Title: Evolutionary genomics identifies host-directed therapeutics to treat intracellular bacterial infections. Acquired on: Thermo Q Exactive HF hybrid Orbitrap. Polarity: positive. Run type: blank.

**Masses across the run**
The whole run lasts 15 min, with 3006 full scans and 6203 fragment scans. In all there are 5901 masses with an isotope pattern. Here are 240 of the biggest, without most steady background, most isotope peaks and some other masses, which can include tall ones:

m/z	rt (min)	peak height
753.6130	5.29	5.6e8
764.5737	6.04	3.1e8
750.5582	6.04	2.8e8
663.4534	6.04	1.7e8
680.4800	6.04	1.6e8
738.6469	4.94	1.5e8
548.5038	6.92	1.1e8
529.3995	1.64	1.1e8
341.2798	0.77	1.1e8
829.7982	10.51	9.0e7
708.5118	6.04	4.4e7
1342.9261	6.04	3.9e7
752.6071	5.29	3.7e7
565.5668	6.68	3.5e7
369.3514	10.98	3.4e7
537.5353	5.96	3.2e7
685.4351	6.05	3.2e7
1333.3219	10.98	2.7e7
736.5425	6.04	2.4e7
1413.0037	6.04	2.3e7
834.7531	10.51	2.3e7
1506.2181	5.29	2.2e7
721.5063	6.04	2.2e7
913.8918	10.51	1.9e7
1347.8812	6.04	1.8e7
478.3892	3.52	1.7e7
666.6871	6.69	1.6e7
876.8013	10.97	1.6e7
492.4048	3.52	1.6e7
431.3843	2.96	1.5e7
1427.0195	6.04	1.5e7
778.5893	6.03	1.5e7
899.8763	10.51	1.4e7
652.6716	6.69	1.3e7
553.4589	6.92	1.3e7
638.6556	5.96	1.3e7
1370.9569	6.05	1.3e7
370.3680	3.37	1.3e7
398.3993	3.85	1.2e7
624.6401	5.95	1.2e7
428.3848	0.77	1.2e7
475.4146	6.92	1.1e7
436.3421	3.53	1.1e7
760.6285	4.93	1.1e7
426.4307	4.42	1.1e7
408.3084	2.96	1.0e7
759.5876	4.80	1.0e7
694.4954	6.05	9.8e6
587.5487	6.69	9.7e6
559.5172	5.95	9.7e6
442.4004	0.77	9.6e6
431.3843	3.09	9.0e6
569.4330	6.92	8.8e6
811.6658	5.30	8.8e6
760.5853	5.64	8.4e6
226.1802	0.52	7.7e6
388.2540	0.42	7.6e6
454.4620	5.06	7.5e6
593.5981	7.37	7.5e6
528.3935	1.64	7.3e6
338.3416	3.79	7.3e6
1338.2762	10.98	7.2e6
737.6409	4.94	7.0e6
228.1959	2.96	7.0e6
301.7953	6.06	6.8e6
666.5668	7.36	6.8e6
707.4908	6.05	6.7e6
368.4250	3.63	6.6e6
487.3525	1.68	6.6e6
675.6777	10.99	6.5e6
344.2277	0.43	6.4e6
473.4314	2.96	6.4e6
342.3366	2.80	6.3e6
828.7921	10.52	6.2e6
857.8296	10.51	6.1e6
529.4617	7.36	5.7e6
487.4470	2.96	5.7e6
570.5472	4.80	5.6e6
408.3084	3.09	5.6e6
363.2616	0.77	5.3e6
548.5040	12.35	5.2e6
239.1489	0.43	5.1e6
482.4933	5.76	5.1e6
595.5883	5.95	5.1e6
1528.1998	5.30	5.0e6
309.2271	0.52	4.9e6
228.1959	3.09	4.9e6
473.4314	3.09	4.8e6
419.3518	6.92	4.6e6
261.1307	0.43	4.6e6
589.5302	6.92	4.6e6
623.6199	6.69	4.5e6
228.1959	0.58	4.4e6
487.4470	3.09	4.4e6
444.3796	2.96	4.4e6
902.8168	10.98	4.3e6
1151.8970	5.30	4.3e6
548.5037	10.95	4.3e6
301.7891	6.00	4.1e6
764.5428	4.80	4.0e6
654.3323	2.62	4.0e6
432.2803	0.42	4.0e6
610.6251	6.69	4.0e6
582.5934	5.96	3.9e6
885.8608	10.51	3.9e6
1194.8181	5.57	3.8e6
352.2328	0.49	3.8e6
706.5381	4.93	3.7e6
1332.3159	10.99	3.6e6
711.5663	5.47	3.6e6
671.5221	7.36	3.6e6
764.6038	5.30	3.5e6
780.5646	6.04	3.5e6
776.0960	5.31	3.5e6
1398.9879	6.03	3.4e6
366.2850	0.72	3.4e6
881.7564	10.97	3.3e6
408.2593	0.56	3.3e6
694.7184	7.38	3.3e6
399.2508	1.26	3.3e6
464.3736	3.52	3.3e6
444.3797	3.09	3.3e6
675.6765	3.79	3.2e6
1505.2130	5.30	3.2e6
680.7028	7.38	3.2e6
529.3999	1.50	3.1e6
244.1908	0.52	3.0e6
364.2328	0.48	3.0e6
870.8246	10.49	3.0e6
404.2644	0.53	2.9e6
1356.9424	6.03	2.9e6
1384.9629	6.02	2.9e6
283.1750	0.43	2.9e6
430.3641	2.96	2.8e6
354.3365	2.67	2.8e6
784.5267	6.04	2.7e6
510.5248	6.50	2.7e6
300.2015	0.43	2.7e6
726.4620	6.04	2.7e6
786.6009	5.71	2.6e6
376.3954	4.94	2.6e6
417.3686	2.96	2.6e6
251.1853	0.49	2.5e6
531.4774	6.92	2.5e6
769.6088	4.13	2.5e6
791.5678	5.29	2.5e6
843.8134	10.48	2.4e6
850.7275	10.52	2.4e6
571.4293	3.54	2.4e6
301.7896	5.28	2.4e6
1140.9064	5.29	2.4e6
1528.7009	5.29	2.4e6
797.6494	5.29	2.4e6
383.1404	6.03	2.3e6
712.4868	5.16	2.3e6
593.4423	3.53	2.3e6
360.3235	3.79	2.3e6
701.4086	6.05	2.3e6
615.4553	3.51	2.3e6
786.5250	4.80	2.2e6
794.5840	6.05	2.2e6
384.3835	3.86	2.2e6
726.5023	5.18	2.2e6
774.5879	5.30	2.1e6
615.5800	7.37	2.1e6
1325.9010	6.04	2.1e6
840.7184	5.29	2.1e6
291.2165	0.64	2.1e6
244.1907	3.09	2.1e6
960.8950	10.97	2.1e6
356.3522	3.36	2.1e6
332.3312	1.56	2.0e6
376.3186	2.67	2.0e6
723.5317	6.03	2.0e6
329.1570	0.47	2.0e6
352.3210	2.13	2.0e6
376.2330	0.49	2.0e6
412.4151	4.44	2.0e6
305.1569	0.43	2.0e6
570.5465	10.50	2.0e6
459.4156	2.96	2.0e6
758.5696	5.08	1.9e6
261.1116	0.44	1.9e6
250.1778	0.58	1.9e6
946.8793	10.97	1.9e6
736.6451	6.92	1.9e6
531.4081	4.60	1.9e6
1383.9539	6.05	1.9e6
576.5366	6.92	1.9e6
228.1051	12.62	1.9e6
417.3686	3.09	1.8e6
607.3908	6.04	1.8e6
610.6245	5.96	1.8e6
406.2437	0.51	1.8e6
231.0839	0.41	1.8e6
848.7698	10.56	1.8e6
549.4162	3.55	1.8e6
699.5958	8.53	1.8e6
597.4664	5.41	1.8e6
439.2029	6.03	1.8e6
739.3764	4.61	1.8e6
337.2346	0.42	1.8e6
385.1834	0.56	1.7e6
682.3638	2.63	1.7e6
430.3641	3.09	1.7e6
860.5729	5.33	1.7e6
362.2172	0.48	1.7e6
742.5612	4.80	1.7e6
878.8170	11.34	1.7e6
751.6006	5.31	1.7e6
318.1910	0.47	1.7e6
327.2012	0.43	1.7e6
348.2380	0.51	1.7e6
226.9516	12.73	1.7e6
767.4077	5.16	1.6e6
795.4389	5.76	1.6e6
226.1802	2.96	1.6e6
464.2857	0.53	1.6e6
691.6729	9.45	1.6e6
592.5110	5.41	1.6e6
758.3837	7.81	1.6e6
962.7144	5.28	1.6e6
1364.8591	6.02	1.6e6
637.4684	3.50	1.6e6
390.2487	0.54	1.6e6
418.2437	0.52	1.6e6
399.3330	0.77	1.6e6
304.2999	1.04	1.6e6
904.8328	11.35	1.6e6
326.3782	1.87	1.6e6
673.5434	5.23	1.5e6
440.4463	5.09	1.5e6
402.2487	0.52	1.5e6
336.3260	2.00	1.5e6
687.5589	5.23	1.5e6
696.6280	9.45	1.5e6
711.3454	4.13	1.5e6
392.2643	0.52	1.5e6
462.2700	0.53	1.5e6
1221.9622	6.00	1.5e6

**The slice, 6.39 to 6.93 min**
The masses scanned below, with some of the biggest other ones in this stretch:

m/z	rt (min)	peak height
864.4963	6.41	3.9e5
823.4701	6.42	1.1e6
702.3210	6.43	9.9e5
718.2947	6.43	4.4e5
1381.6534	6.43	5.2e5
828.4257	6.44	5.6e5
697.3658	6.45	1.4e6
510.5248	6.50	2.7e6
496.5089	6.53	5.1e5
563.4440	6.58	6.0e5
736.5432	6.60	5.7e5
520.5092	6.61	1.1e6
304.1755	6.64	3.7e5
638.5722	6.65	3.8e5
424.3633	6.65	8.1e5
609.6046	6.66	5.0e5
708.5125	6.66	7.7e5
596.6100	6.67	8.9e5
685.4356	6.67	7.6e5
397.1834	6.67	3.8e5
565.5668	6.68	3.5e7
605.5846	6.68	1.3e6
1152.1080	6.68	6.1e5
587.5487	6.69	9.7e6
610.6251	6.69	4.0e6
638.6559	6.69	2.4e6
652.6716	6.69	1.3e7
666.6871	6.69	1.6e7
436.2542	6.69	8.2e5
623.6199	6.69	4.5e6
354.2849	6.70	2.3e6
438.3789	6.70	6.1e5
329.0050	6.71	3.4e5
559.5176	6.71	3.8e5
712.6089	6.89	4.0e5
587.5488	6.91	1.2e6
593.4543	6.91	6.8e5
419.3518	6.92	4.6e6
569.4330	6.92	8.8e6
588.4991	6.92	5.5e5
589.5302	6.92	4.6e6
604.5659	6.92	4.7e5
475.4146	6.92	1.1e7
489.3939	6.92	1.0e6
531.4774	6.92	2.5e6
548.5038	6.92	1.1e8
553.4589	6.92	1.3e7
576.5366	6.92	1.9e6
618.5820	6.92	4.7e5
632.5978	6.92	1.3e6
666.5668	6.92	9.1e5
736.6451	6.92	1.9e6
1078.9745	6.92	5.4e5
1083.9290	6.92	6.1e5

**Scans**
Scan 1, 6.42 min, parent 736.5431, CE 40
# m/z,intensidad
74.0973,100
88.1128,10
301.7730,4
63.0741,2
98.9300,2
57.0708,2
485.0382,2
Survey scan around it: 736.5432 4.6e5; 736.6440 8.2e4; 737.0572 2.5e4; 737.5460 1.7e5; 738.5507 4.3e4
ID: Formula candidates: C46H75NO4P+ 0.27. By mass alone: 88.1128 C5H14N+, 74.0973 C4H12N+.

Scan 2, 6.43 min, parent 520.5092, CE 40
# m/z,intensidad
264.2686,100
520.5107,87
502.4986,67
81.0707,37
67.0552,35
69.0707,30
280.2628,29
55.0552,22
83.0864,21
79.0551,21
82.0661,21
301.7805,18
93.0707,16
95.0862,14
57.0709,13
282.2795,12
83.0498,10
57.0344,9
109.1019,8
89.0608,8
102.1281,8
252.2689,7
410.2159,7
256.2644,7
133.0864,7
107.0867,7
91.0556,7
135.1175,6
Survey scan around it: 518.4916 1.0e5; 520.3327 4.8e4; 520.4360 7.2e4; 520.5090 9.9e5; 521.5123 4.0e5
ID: Ion formula C34H66NO2+; adduct and structure open.
Peaks: 520.5107: C34H66NO2+ precursor | 256.2644: C16H34NO+ | 135.1175: C10H15+ | 109.1019: C8H13+ | 107.0867: C8H11+ | 102.1281: C6H16N+ | 95.0862: C7H11+ | 93.0707: C7H9+ | 91.0556: C7H7+ | 83.0864: C6H11+ | 83.0498: C5H7O+ | 82.0661: C5H8N+ | 81.0707: C6H9+ | 79.0551: C6H7+ | 69.0707: C5H9+ | 67.0552: C5H7+ | 57.0709: C4H9+ | 57.0344: C3H5O+ | 55.0552: C4H7+

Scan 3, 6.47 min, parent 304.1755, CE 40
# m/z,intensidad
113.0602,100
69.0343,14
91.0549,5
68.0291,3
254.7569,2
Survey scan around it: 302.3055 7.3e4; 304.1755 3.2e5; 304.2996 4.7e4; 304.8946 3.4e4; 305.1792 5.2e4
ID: [M+NH4]+ of C14H22O6, probably C=C(C)C(=O)OCCOCCOCCOC(=O)C(=C)C.
Candidates for C14H22O6 [M+NH4]+, with the chance of each: 0.75 C=C(C)C(=O)OCCOCCOCCOC(=O)C(=C)C | 0.25 something else
Peaks: 113.0602: C6H9O2+ (*CCOC(=O)C(=C)C) | 91.0549: C7H7+ | 69.0343: C4H5O+ (*C(=O)C(=C)C)

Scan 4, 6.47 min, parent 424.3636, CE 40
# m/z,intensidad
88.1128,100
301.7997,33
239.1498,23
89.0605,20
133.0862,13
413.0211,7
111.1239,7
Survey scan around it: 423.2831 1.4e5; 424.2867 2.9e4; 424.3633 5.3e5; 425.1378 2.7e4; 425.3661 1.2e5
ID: Ion formula C22H50NO6+; adduct and structure open. Class: Organooxygen compounds.
Peaks: 239.1498: C10H23O6+

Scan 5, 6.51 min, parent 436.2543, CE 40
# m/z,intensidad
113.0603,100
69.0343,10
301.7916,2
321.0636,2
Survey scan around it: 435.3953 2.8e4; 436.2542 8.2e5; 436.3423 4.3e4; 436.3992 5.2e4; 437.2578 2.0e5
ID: Ion C20H38NO9+, likely [M+NH4]+ of C20H34O9; structure open.
Candidates for C20H34O9 [M+NH4]+, with the chance of each: 0.56 C=C(C)C(=O)OCCOCCOCCOCCOCCOCCOC(=O)C(=C)C | 0.44 something else
Peaks: 113.0603: C6H9O2+ | 69.0343: C4H5O+

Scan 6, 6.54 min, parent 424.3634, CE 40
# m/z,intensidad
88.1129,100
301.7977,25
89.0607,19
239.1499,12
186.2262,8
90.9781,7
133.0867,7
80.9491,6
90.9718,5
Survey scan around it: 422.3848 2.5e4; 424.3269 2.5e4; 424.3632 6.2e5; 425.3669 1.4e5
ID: Ion formula C22H50NO6+; adduct and structure open.
Peaks: 239.1499: C10H23O6+

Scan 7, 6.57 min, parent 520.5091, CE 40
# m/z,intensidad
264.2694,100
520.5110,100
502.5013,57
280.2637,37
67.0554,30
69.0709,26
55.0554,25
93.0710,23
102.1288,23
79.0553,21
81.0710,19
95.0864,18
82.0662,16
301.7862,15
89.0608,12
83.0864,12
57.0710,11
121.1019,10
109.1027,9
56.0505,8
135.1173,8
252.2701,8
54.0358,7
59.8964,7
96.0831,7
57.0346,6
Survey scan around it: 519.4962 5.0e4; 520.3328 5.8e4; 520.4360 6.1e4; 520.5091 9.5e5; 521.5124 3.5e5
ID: Ion formula C34H66NO2+; adduct and structure open.
Peaks: 520.5110: C34H66NO2+ precursor | 502.5013: C34H64NO+ loss of H2O | 264.2694: C18H34N+ | 252.2701: C17H34N+ | 135.1173: C10H15+ | 121.1019: C9H13+ | 109.1027: C8H13+ | 102.1288: C6H16N+ | 95.0864: C7H11+ | 93.0710: C7H9+ | 83.0864: C6H11+ | 82.0662: C5H8N+ | 81.0710: C6H9+ | 79.0553: C6H7+ | 69.0709: C5H9+ | 67.0554: C5H7+ | 57.0710: C4H9+ | 57.0346: C3H5O+ | 56.0505: C3H6N+ | 55.0554: C4H7+

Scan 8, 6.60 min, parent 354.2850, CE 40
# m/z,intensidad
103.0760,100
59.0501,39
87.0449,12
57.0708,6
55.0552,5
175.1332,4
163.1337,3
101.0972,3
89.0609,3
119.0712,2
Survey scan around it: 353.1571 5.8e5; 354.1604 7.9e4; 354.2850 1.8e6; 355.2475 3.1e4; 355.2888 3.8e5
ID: Ion C17H40NO6+, likely [M+NH4]+ of C17H36O6; structure open.
Candidates for C17H36O6 [M+NH4]+, with the chance of each: 0.38 CCCCOCCOCCOCOCCOCCOCCCC | 0.62 something else
Peaks: 103.0760: C5H11O2+ | 87.0449: C4H7O2+ | 59.0501: C3H7O+ | 57.0708: C4H9+ | 55.0552: C4H7+

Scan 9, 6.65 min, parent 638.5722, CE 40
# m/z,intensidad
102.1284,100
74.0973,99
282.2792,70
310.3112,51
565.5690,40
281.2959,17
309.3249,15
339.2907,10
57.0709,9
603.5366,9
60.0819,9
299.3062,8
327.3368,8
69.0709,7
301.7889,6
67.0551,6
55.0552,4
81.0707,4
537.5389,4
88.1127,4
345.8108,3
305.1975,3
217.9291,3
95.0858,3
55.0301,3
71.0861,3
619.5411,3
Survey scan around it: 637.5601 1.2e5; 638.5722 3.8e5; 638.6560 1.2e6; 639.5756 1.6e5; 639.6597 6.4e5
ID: Ion formula C39H76NO5+; adduct and structure open.
Peaks: 339.2907: C21H39O3+ | 69.0709: C5H9+ | 67.0551: C5H7+ | 57.0709: C4H9+ | 55.0552: C4H7+

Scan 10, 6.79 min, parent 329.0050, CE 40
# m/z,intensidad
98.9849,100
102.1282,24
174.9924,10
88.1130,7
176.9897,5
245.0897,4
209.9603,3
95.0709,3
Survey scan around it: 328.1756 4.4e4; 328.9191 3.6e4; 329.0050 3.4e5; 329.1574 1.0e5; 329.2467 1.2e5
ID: Ion formula probably C9H19Cl3O4P+. What was isolated is the M+2 isotope of that ion.

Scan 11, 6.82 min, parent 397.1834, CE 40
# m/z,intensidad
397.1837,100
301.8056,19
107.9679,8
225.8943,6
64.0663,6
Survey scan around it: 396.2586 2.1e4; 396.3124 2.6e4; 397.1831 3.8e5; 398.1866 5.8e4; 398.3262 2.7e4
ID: Ion formula C18H30NaO8+; adduct and structure open. This ion alone may not settle the call.

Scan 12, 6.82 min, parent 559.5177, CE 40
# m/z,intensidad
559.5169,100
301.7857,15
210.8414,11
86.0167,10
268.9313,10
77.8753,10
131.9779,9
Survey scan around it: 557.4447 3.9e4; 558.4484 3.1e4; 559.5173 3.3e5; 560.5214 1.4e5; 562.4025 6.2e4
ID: Reads as inorganic or metal-containing ion.

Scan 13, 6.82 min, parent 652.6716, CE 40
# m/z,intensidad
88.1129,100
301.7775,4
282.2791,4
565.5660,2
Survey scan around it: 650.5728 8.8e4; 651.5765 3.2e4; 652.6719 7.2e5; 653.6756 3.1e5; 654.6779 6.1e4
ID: Formula candidates: C41H86N3O2+ 0.34. By mass alone: 88.1129 C5H14N+.

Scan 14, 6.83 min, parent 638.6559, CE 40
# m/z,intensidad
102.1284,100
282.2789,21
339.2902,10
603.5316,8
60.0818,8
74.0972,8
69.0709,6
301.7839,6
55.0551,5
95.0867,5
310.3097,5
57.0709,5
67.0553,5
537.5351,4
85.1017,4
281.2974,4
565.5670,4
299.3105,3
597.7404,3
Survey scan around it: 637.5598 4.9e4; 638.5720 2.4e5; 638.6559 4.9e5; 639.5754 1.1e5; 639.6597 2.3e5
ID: Formula candidates: C40H84N3O2+ 0.10. By mass alone: 102.1284 C6H16N+, 74.0972 C4H12N+.

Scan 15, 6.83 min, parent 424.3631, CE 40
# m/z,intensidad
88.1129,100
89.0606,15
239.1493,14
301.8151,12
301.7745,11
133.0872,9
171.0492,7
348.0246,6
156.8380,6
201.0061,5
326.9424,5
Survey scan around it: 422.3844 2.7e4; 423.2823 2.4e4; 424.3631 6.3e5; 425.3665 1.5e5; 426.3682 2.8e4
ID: Ion formula probably C22H50NO6+.

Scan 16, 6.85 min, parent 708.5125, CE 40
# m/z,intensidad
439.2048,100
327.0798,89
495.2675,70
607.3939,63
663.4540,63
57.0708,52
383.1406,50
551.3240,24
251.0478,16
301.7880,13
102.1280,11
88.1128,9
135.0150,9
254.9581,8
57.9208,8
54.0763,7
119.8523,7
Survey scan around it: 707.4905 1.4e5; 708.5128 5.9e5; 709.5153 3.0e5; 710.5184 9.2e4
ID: By mass alone: 102.1280 C6H16N+, 88.1128 C5H14N+.

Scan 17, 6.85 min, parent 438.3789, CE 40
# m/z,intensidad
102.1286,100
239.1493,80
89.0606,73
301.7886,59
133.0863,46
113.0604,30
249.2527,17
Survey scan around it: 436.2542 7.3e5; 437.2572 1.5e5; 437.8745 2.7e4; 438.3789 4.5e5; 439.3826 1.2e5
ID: Ion formula probably C23H52NO6+.
Peaks: 113.0604: C6H9O2+

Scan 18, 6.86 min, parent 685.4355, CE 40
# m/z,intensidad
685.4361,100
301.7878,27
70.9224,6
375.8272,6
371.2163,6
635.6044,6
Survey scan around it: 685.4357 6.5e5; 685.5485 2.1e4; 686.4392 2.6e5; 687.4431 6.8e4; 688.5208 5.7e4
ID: Ion formula probably C42H63NaO4P+. This ion alone may not settle the call.

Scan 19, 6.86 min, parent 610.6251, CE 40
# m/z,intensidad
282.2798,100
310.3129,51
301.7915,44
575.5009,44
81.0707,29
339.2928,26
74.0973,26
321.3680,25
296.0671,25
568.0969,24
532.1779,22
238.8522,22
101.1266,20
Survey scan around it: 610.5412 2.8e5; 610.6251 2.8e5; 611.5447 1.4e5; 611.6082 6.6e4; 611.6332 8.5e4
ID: By mass alone: 81.0707 C6H9+, 74.0973 C4H12N+.

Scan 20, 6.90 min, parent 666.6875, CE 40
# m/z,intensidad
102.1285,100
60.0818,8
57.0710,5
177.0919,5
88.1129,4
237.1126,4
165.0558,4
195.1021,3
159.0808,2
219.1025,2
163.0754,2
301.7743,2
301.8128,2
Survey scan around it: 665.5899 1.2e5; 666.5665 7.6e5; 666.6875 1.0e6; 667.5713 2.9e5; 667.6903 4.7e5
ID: Formula candidates: C42H88N3O2+ 0.16. By mass alone: 102.1285 C6H16N+.

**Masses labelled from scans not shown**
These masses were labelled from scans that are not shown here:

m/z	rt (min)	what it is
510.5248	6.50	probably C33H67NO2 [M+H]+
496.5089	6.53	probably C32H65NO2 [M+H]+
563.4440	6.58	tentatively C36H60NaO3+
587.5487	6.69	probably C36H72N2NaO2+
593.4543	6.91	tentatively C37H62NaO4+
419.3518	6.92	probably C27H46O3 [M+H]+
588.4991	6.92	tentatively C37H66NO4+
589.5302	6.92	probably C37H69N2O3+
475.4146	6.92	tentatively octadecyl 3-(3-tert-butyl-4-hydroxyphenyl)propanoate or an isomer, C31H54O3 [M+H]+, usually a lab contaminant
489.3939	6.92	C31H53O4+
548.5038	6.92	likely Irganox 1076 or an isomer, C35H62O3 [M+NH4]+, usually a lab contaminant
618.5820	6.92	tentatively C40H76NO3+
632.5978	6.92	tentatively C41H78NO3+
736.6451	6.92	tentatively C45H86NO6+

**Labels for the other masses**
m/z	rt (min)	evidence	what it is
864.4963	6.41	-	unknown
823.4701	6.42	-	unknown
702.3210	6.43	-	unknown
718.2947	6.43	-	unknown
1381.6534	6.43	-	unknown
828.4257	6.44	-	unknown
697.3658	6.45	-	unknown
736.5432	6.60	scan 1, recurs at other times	unknown (perhaps background, or a peak's tail)
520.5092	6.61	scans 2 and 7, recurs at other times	C34H66NO2+ (perhaps background, or a peak's tail)
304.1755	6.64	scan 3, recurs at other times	likely C=C(C)C(=O)OCCOCCOCCOC(=O)C(=C)C, C14H22O6 [M+NH4]+, usually a lab contaminant (perhaps background, or a peak's tail)
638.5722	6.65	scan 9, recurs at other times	C39H76NO5+ (perhaps background, or a peak's tail)
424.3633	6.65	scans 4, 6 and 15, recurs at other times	C22H50NO6+ (perhaps background, or a peak's tail)
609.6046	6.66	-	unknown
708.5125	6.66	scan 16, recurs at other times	unknown (perhaps background, or a peak's tail)
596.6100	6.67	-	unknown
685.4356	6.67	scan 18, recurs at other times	tentatively C42H63NaO4P+ (perhaps background, or a peak's tail)
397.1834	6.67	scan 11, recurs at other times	probably C18H30NaO8+ (perhaps background, or a peak's tail)
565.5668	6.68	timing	probably [M+H]+ of the molecule that gives 587.5487 (C36H72N2O2)
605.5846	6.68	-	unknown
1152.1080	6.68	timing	probably [2M+Na]+ of the molecule that gives 587.5487 (C36H72N2O2)
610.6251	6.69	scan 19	unknown
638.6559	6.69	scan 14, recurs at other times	unknown (perhaps background, or a peak's tail)
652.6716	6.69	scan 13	unknown
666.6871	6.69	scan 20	unknown
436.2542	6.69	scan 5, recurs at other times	probably C20H34O9 [M+NH4]+ (perhaps background, or a peak's tail)
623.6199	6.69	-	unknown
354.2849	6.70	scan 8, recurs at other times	probably C17H36O6 [M+NH4]+ (perhaps background, or a peak's tail)
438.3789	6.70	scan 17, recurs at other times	tentatively C23H52NO6+ (perhaps background, or a peak's tail)
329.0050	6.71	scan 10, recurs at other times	perhaps an isotope peak of C9H19Cl3O4P+ (perhaps background, or a peak's tail)
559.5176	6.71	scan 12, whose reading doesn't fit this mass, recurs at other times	unknown (perhaps background, or a peak's tail)
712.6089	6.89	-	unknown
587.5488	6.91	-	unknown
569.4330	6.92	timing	probably [M+K]+ of the molecule that gives 548.5038 (likely Irganox 1076 or an isomer), usually a lab contaminant
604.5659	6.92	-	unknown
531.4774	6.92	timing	probably [M+H]+ of the molecule that gives 548.5038 (likely Irganox 1076 or an isomer), usually a lab contaminant
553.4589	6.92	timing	probably [M+Na]+ of the molecule that gives 548.5038 (likely Irganox 1076 or an isomer), usually a lab contaminant
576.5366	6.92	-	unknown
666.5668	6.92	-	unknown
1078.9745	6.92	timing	probably [2M+NH4]+ of the molecule that gives 548.5038 (likely Irganox 1076 or an isomer), usually a lab contaminant
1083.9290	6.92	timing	probably [2M+Na]+ of the molecule that gives 548.5038 (likely Irganox 1076 or an isomer), usually a lab contaminant

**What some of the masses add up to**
- At 6.69 min, 3 masses probably come from one molecule, C36H72N2O2: 587.5487 [M+Na]+, 565.5668 [M+H]+ and 1152.1080 [2M+Na]+.
- At 6.92 min, 6 masses probably come from one molecule, likely Irganox 1076 or an isomer (C35H62O3), usually a lab contaminant: 548.5038 [M+NH4]+, 531.4774 [M+H]+, 553.4589 [M+Na]+, 569.4330 [M+K]+, 1083.9290 [2M+Na]+ and 1078.9745 [2M+NH4]+.